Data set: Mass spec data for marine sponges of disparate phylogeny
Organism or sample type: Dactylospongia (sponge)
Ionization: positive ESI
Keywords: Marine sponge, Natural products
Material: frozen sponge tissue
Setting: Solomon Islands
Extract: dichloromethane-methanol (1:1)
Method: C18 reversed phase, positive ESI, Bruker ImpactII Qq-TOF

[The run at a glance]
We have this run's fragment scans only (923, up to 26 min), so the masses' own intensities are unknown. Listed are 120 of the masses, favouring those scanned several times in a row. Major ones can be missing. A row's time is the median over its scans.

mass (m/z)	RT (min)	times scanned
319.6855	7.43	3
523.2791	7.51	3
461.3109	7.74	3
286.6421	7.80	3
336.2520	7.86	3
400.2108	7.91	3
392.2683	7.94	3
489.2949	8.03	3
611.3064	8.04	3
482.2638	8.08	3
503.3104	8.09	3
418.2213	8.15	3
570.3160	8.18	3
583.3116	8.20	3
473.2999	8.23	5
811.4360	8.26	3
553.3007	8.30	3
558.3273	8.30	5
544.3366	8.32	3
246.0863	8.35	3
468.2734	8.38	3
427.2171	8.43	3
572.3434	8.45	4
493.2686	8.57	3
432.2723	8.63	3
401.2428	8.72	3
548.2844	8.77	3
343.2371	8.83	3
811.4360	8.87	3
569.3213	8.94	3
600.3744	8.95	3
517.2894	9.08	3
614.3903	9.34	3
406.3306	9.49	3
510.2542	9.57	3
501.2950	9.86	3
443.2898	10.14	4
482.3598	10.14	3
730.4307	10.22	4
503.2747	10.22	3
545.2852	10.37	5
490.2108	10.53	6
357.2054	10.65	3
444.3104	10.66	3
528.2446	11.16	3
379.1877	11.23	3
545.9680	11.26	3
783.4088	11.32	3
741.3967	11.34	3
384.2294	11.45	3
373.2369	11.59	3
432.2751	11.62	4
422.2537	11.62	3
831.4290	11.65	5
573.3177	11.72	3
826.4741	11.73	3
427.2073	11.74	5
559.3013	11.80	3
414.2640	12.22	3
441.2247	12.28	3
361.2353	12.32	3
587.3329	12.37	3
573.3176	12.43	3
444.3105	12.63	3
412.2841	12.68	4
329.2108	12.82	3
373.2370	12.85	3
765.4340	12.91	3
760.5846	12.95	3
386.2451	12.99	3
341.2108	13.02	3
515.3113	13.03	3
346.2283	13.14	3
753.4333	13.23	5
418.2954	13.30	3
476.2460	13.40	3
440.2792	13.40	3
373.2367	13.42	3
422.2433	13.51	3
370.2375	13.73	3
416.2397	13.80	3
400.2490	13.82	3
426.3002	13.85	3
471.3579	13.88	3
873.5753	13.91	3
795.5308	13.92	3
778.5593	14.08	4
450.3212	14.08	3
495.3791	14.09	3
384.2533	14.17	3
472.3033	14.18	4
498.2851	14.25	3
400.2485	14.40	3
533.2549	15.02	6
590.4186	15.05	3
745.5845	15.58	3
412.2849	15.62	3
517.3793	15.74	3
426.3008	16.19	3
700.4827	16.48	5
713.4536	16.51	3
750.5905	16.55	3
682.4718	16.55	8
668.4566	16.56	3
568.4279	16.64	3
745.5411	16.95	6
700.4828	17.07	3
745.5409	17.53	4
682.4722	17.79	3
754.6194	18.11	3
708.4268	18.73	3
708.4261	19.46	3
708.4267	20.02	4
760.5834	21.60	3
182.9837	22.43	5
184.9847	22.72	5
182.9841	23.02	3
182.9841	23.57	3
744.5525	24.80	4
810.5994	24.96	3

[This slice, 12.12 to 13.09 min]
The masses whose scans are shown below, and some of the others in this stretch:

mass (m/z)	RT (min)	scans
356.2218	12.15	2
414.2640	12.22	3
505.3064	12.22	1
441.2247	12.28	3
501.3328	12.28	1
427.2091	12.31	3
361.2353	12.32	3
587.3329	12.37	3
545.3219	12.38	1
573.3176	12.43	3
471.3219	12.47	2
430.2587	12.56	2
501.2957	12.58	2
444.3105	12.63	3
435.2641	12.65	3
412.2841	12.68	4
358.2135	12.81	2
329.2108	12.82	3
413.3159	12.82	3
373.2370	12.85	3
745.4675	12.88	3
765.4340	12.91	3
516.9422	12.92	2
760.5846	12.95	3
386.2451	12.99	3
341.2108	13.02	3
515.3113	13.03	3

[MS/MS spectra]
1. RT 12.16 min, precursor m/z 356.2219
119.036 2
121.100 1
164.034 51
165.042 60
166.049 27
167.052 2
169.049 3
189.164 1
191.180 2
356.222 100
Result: The ion is C22H30NO3+. Estimated probability 0.99. Likely class: Benzoxazoles.
Assigned peaks:
- 356.222 = C22H30NO3+ (precursor)
- 166.049 = C8H8NO3+ loss of C14H22
- 164.034 = C8H6NO3+ loss of C14H24

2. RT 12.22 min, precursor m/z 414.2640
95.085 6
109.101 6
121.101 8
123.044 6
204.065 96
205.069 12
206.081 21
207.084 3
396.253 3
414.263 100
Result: Tentative composition C25H36NO4+. Estimated probability 0.65.
Assigned peaks:
- 414.263 = C25H36NO4+ (precursor)
- 206.081 = C11H12NO3+
- 204.065 = C11H10NO3+
- 123.044 = C7H7O2+
- 109.101 = C8H13+
- 95.085 = C7H11+

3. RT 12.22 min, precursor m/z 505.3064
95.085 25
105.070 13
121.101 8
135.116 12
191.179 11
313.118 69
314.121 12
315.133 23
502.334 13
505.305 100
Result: Tentative composition C31H41N2O4+. Estimated probability 0.51.
Assigned peaks:
- 505.305 = C31H41N2O4+ (precursor)
- 315.133 = C17H19N2O4+ loss of C14H22
- 313.118 = C17H17N2O4+ loss of C14H24
- 105.070 = C8H9+
- 95.085 = C7H11+

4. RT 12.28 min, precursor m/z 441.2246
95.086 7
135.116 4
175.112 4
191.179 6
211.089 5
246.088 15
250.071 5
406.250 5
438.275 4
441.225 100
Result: Fragments with one fitting formula: 95.086 C7H11+. No formula scored well. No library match.

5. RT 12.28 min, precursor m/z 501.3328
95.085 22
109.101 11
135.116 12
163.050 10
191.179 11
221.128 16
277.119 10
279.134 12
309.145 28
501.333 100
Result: Fragments with one fitting formula: 109.101 C8H13+, 95.085 C7H11+. Ranked ion formulas (unconfirmed): C29H45N2O5+, score 0.34. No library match.

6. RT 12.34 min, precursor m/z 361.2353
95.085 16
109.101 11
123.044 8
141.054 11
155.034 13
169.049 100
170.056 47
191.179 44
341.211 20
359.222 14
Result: Likely formula C22H32O4 ([M+H]+, ion C22H33O4+). Estimated probability 0.77.
Assigned peaks:
- 169.049 = C8H9O4+ loss of C14H24
- 155.034 = C7H7O4+
- 141.054 = C7H9O3+
- 123.044 = C7H7O2+
- 109.101 = C8H13+
- 95.085 = C7H11+

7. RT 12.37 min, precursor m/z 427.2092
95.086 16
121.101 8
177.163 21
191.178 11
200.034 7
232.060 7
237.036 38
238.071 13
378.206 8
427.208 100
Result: Tentative composition C23H32NaO6+. This ion alone may not settle the call. Estimated probability 0.66.
Assigned peaks:
- 427.208 = C23H32NaO6+ (precursor)
- 237.036 = C9H10NaO6+ loss of C14H22
- 177.163 = C13H21+
- 95.086 = C7H11+

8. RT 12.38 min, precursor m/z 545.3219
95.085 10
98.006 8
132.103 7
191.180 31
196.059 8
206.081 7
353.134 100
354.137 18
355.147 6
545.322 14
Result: Fragments with one fitting formula: 132.103 C6H14NO2+, 95.085 C7H11+. No formula scored well. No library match.

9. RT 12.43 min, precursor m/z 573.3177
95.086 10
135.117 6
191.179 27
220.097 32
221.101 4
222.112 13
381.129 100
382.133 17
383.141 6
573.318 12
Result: Fragments with one fitting formula: 95.086 C7H11+. No formula scored well. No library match.

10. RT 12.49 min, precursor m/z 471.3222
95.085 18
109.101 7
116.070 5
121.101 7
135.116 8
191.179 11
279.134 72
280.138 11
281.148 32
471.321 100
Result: Fragments with one fitting formula: 116.070 C5H10NO2+, 109.101 C8H13+, 95.085 C7H11+. Ranked ion formulas (unconfirmed): C28H43N2O4+, score 0.36. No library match.

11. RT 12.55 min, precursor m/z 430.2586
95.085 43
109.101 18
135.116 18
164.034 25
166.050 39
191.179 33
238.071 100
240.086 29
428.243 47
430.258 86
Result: Likely formula C25H35NO5 ([M+H]+, ion C25H36NO5+). Estimated probability 0.97.
Chance of each structure for C25H35NO5 [M+H]+:
- 12% CC1=CCCC2C1(C)CCC(C)C2(C)CC1=C(O)C(=O)C=C(NCC(C)C(=O)O)C1=O (in silico)
- 88% not listed
Assigned peaks:
- 430.258 = C25H36NO5+ (precursor)
- 240.086 = C11H14NO5+ loss of C14H22
- 238.071 = C11H12NO5+ loss of C14H24
- 166.050 = C8H8NO3+
- 164.034 = C8H6NO3+
- 109.101 = C8H13+
- 95.085 = C7H11+

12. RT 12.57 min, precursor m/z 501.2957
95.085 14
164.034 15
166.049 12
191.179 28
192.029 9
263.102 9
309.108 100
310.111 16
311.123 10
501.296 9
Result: Tentative composition C24H47NaO7P+. This ion alone may not settle the call. Estimated probability 0.54.
Assigned peaks:
- 501.296 = C24H47NaO7P+ (precursor)
- 95.085 = C7H11+

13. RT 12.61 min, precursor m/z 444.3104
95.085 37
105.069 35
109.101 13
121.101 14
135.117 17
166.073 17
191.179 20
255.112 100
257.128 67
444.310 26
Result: Tentative composition C25H43NNaO4+. This ion alone may not settle the call. Much of the strong signal is not assigned to this ion.

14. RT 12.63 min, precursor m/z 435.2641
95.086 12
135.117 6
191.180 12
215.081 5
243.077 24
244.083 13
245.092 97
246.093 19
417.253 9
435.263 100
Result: Likely formula C27H34N2O3 ([M+H]+, ion C27H35N2O3+). Estimated probability 0.75.
Assigned peaks:
- 435.263 = C27H35N2O3+ (precursor)
- 417.253 = C27H33N2O2+ loss of H2O
- 245.092 = C13H13N2O3+ loss of C14H22
- 243.077 = C13H11N2O3+ loss of C14H24
- 215.081 = C12H11N2O2+
- 95.086 = C7H11+

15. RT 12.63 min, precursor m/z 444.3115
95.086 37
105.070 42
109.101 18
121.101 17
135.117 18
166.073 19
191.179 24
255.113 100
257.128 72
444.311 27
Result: Tentative composition C25H43NNaO4+. This ion alone may not settle the call. Much of the strong signal is not assigned to this ion.

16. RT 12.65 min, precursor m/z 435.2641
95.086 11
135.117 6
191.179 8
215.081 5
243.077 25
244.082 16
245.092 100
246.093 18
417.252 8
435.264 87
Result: Likely formula C27H34N2O3 ([M+H]+, ion C27H35N2O3+). Estimated probability 0.75.
Assigned peaks:
- 435.264 = C27H35N2O3+ (precursor)
- 417.252 = C27H33N2O2+ loss of H2O
- 245.092 = C13H13N2O3+ loss of C14H22
- 243.077 = C13H11N2O3+ loss of C14H24
- 215.081 = C12H11N2O2+
- 95.086 = C7H11+

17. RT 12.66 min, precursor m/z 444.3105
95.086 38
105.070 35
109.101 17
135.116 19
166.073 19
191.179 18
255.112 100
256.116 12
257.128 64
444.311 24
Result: Tentative composition C25H43NNaO4+. This ion alone may not settle the call. Much of the strong signal is not assigned to this ion.

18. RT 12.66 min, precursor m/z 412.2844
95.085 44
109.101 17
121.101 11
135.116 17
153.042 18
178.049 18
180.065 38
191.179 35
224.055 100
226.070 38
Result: Tentative composition C26H38NO3+. Estimated probability 0.75.
Chance of each structure for C26H37NO3 [M+H]+:
- 19% CC1=CCCC2C1(C)CCC(C)C2(C)CC1=C(O)C(NC2CCCC2)=CC(=O)C1=O (in silico)
- 81% not listed
Assigned peaks:
- 180.065 = C9H10NO3+
- 178.049 = C9H8NO3+
- 109.101 = C8H13+
- 95.085 = C7H11+

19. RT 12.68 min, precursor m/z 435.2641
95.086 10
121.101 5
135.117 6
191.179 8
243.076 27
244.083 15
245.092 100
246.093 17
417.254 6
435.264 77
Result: Likely formula C27H34N2O3 ([M+H]+, ion C27H35N2O3+). Estimated probability 0.75.
Assigned peaks:
- 435.264 = C27H35N2O3+ (precursor)
- 417.254 = C27H33N2O2+ loss of H2O
- 245.092 = C13H13N2O3+ loss of C14H22
- 243.076 = C13H11N2O3+ loss of C14H24
- 95.086 = C7H11+

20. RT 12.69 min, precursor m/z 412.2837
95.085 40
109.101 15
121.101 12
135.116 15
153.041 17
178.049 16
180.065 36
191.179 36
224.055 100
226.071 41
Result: Tentative composition C26H38NO3+. Estimated probability 0.75.
Chance of each structure for C26H37NO3 [M+H]+:
- 19% CC1=CCCC2C1(C)CCC(C)C2(C)CC1=C(O)C(NC2CCCC2)=CC(=O)C1=O (in silico)
- 81% not listed
Assigned peaks:
- 180.065 = C9H10NO3+
- 178.049 = C9H8NO3+
- 109.101 = C8H13+
- 95.085 = C7H11+

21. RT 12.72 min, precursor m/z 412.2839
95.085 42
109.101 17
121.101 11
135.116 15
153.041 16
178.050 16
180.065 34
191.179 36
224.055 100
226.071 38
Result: Tentative composition C26H38NO3+. Estimated probability 0.75.
Chance of each structure for C26H37NO3 [M+H]+:
- 19% CC1=CCCC2C1(C)CCC(C)C2(C)CC1=C(O)C(NC2CCCC2)=CC(=O)C1=O (in silico)
- 81% not listed
Assigned peaks:
- 180.065 = C9H10NO3+
- 178.050 = C9H8NO3+
- 109.101 = C8H13+
- 95.085 = C7H11+

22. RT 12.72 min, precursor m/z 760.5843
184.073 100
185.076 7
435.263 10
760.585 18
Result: Likely formula C42H82NO8P ([M+H]+, ion C42H83NO8P+). Estimated probability 0.91. Likely class: Glycerophospholipids.
Assigned peaks:
- 760.585 = C42H83NO8P+ (precursor)
- 184.073 = C5H15NO4P+

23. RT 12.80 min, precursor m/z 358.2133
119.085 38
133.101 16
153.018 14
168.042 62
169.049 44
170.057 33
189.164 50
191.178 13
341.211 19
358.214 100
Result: Likely formula C23H29NO ([M+Na]+, ion C23H29NNaO+). This ion alone may not settle the call. Estimated probability 0.74.
Assigned peaks:
- 358.214 = C23H29NNaO+ (precursor)
- 189.164 = C14H21+ loss of C9H8NNaO
- 170.057 = C9H9NNaO+ loss of C14H20
- 168.042 = C9H7NNaO+ loss of C14H22
- 133.101 = C10H13+
- 119.085 = C9H11+

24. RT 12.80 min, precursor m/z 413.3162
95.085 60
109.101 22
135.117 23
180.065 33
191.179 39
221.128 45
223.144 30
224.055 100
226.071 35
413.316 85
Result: Tentative composition C26H41N2O2+. Estimated probability 0.76.
Assigned peaks:
- 413.316 = C26H41N2O2+ (precursor)
- 223.144 = C12H19N2O2+ loss of C14H22
- 221.128 = C12H17N2O2+ loss of C14H24
- 109.101 = C8H13+
- 95.085 = C7H11+

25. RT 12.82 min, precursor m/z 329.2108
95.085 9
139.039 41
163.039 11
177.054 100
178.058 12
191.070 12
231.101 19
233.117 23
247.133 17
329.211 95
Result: The ion is C21H29O3+. Estimated probability 0.98.
Assigned peaks:
- 329.211 = C21H29O3+ (precursor)
- 247.133 = C15H19O3+ loss of C6H10
- 233.117 = C14H17O3+ loss of C7H12
- 231.101 = C14H15O3+ loss of C7H14
- 191.070 = C11H11O3+ loss of C10H18
- 177.054 = C10H9O3+ loss of C11H20
- 163.039 = C9H7O3+ loss of C12H22
- 139.039 = C7H7O3+ loss of C14H22
- 95.085 = C7H11+

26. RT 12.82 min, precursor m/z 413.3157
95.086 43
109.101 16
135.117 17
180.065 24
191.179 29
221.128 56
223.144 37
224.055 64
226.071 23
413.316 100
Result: Tentative composition C26H41N2O2+. Estimated probability 0.76.
Assigned peaks:
- 413.316 = C26H41N2O2+ (precursor)
- 223.144 = C12H19N2O2+ loss of C14H22
- 221.128 = C12H17N2O2+ loss of C14H24
- 109.101 = C8H13+
- 95.086 = C7H11+

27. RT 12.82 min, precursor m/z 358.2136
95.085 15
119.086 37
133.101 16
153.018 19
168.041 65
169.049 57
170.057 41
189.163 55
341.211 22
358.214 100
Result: Tentative composition C23H29NNaO+. This ion alone may not settle the call. Estimated probability 0.71.
Assigned peaks:
- 358.214 = C23H29NNaO+ (precursor)
- 189.163 = C14H21+ loss of C9H8NNaO
- 170.057 = C9H9NNaO+ loss of C14H20
- 168.041 = C9H7NNaO+ loss of C14H22
- 133.101 = C10H13+
- 119.086 = C9H11+
- 95.085 = C7H11+

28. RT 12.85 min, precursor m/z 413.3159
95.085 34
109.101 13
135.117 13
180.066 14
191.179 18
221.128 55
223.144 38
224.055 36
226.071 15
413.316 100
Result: Tentatively C=C1CCCC2C1(C)CCC(C)C2(C)CC1=C(O)C(N)=CC(=NCC(C)CC)C1=O or a related isomer (C26H40N2O2, [M+H]+). Estimated probability 0.50.
Chance of each structure for C26H40N2O2 [M+H]+:
- 18% C=C1CCCC2C1(C)CCC(C)C2(C)CC1=C(O)C(N)=CC(=NCC(C)CC)C1=O
- 17% C=C1CCCC2C1(C)CCC(C)C2(C)CC1=C(O)C(N)=CC(=NCCC(C)C)C1=O
- 65% not listed
Assigned peaks:
- 413.316 = C26H41N2O2+ (precursor)
- 223.144 = C12H19N2O2+ loss of C14H22
- 221.128 = C12H17N2O2+ loss of C14H24
- 109.101 = C8H13+
- 95.085 = C7H11+

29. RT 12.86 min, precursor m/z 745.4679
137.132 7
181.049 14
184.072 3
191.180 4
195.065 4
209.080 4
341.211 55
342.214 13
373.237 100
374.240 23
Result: The ion is C46H65O8+. Estimated probability 0.98.
Assigned peaks:
- 373.237 = C23H33O4+
- 341.211 = C22H29O3+
- 209.080 = C11H13O4+
- 195.065 = C10H11O4+
- 181.049 = C9H9O4+
- 137.132 = C10H17+

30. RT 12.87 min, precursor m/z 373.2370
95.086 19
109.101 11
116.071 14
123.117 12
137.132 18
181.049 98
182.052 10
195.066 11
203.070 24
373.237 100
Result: Likely formula C23H32O4 ([M+H]+, ion C23H33O4+). Estimated probability 0.96.
Assigned peaks:
- 373.237 = C23H33O4+ (precursor)
- 203.070 = C12H11O3+ loss of C11H22O
- 195.066 = C10H11O4+ loss of C13H22
- 181.049 = C9H9O4+ loss of C14H24
- 137.132 = C10H17+
- 123.117 = C9H15+
- 109.101 = C8H13+
- 95.086 = C7H11+

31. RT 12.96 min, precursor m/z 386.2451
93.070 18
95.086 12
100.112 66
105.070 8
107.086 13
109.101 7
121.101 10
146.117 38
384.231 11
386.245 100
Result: Tentative composition C25H33NNaO+. This ion alone may not settle the call. Estimated probability 0.88.
Assigned peaks:
- 386.245 = C25H33NNaO+ (precursor)
- 109.101 = C8H13+
- 107.086 = C8H11+
- 105.070 = C8H9+
- 100.112 = C6H14N+
- 95.086 = C7H11+
- 93.070 = C7H9+

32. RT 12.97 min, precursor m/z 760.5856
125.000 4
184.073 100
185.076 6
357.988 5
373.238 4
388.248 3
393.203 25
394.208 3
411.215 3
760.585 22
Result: phosphatidylcholine; PC 34:1; C42H82NO8P; [M+H]+. Sum composition; the individual chains are not resolved.
Assigned peaks:
- 760.585 = C42H83NO8P+ (precursor)
- 373.238 = C23H33O4+
- 184.073 = C5H15NO4P+

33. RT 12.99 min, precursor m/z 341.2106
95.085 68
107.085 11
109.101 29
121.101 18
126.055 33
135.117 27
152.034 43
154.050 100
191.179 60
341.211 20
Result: Tentative composition C22H29O3+. Estimated probability 0.53.
Assigned peaks:
- 341.211 = C22H29O3+ (precursor)
- 109.101 = C8H13+
- 107.085 = C8H11+
- 95.085 = C7H11+

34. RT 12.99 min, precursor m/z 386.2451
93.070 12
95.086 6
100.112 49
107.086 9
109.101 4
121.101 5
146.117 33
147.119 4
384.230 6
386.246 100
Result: Fragments with one fitting formula: 109.101 C8H13+, 107.086 C8H11+, 100.112 C6H14N+, 95.086 C7H11+, 93.070 C7H9+. No formula scored well. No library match.

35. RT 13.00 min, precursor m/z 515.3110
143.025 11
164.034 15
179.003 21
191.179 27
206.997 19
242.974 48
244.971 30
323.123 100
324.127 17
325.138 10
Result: No formula scored well. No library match.

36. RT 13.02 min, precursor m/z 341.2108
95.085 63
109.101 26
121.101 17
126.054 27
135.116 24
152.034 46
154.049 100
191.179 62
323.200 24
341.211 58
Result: Tentative composition C22H29O3+. Estimated probability 0.53.
Assigned peaks:
- 341.211 = C22H29O3+ (precursor)
- 323.200 = C22H27O2+ loss of H2O
- 109.101 = C8H13+
- 95.085 = C7H11+

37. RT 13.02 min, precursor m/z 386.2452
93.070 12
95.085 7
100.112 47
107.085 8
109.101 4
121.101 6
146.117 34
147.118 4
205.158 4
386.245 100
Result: Fragments with one fitting formula: 109.101 C8H13+, 107.085 C8H11+, 100.112 C6H14N+, 95.085 C7H11+, 93.070 C7H9+. Ranked ion formulas (unconfirmed): C20H37NO4P+, score 0.17. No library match.

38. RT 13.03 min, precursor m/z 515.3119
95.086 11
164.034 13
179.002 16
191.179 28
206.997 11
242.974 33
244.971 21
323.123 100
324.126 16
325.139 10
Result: Fragments with one fitting formula: 95.086 C7H11+. No formula scored well. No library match.

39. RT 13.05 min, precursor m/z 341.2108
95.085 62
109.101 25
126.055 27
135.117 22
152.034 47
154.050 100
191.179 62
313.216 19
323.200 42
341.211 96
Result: Tentative composition C22H29O3+. Estimated probability 0.53.
Assigned peaks:
- 341.211 = C22H29O3+ (precursor)
- 323.200 = C22H27O2+ loss of H2O
- 313.216 = C21H29O2+ loss of CO
- 109.101 = C8H13+
- 95.085 = C7H11+

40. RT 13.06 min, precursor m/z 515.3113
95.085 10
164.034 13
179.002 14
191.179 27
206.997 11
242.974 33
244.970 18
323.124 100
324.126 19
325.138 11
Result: Fragments with one fitting formula: 95.085 C7H11+. No formula scored well. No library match.

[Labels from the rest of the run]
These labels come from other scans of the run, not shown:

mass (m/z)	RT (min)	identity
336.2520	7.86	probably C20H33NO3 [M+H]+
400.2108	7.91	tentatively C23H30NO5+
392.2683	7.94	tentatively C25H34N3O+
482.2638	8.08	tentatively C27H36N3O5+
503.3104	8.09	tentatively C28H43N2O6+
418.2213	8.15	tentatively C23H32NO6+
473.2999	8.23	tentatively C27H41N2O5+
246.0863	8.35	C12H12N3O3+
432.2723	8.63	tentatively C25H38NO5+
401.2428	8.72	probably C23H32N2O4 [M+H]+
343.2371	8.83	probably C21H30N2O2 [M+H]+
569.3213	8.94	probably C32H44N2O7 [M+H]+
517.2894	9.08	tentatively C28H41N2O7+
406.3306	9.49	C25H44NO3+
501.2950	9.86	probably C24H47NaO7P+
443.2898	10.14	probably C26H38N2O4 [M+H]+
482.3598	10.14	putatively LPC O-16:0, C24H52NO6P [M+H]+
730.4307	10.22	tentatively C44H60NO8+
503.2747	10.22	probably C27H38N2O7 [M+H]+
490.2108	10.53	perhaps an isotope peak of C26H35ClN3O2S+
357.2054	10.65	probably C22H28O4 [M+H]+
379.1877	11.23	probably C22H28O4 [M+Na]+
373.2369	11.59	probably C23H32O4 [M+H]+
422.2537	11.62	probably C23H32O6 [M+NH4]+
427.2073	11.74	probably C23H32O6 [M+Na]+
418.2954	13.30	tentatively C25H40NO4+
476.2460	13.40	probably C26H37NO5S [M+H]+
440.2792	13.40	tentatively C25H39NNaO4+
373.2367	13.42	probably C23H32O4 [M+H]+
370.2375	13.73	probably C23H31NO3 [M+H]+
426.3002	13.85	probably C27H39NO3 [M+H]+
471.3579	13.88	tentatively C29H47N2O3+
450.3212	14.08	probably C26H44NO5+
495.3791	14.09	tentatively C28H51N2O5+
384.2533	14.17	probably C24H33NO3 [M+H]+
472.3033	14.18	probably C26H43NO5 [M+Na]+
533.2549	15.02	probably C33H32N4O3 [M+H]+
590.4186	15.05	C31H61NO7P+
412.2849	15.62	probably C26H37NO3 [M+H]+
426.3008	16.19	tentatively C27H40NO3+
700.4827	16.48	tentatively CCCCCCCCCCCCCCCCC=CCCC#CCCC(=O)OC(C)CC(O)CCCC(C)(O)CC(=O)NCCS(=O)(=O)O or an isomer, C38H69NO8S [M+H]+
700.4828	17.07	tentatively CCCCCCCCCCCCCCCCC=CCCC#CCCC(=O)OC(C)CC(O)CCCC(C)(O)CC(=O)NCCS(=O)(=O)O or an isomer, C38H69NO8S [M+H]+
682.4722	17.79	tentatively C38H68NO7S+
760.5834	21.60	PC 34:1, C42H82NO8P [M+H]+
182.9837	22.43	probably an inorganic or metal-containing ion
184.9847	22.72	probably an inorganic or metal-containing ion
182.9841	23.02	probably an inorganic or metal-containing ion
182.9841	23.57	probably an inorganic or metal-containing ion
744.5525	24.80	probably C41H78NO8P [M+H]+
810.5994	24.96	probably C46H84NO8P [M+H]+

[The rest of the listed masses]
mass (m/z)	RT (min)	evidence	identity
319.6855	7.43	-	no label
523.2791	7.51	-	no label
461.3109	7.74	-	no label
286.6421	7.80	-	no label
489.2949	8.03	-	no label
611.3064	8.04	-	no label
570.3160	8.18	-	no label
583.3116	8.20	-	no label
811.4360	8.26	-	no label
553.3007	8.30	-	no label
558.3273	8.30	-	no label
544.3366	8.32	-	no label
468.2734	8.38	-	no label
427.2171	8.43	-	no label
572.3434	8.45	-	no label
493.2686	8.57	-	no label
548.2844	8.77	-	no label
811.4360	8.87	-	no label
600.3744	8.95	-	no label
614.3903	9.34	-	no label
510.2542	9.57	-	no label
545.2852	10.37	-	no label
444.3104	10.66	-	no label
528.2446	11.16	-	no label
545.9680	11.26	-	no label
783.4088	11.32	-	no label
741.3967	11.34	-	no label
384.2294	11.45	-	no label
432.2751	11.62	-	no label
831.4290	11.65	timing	probably [2M+Na]+ of the molecule that gives 422.2537 (C23H32O6)
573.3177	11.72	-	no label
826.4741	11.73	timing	probably [2M+NH4]+ of the molecule that gives 427.2073 (C23H32O6)
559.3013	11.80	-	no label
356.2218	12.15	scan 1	C22H30NO3+
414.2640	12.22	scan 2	tentatively C25H36NO4+
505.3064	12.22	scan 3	tentatively C31H41N2O4+
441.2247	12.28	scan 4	no label
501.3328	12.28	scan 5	no label
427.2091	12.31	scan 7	tentatively C23H32NaO6+
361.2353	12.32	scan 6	probably C22H32O4 [M+H]+
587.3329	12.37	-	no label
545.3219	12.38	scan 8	no label
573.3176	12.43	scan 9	no label
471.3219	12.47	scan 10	no label
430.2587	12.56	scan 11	probably C25H35NO5 [M+H]+
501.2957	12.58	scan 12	tentatively C24H47NaO7P+
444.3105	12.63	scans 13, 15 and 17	tentatively C25H43NNaO4+ (the spectrum may be mixed)
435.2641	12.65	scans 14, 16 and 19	probably C27H34N2O3 [M+H]+
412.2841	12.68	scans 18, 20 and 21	tentatively C26H38NO3+
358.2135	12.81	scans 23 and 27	probably C23H29NO [M+Na]+
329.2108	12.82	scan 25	C21H29O3+
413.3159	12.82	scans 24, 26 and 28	tentatively C=C1CCCC2C1(C)CCC(C)C2(C)CC1=C(O)C(N)=CC(=NCC(C)CC)C1=O or an isomer, C26H40N2O2 [M+H]+
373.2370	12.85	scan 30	probably C23H32O4 [M+H]+
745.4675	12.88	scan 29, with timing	probably [2M+H]+ of the molecule that gives 373.2370 (C23H32O4)
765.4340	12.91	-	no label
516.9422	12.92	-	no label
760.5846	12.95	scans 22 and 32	PC 34:1, C42H82NO8P [M+H]+
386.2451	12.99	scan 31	tentatively C25H33NNaO+
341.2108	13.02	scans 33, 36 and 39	tentatively C22H29O3+
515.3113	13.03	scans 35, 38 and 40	no label
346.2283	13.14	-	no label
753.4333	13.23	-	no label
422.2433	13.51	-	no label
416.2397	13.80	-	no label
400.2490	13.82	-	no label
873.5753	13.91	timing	probably [2M+Na]+ of the molecule that gives 426.3002 (C27H39NO3)
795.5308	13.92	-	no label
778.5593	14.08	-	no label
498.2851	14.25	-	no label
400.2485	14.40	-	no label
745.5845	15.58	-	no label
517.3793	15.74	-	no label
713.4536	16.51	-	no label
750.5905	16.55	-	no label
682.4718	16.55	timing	probably [M+H-H2O]+ of the molecule that gives 700.4827 (C38H69NO8S)
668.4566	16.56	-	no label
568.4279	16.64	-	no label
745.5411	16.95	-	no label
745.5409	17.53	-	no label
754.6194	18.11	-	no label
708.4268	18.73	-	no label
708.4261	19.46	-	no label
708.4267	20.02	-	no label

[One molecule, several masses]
- At 11.62 min, 2 masses probably come from one molecule, C23H32O6: 422.2537 [M+NH4]+ and 831.4290 [2M+Na]+.
- At 11.74 min, 2 masses probably come from one molecule, C23H32O6: 427.2073 [M+Na]+ and 826.4741 [2M+NH4]+.
- At 12.85 min, 2 masses probably come from one molecule, C23H32O4: 373.2370 [M+H]+ and 745.4675 [2M+H]+.
- At 13.85 min, 2 masses probably come from one molecule, C27H39NO3: 426.3002 [M+H]+ and 873.5753 [2M+Na]+.
- At 16.48 min, 2 masses probably come from one molecule, tentatively CCCCCCCCCCCCCCCCC=CCCC#CCCC(=O)OC(C)CC(O)CCCC(C)(O)CC(=O)NCCS(=O)(=O)O or an isomer (C38H69NO8S): 700.4827 [M+H]+ and 682.4718 [M+H-H2O]+.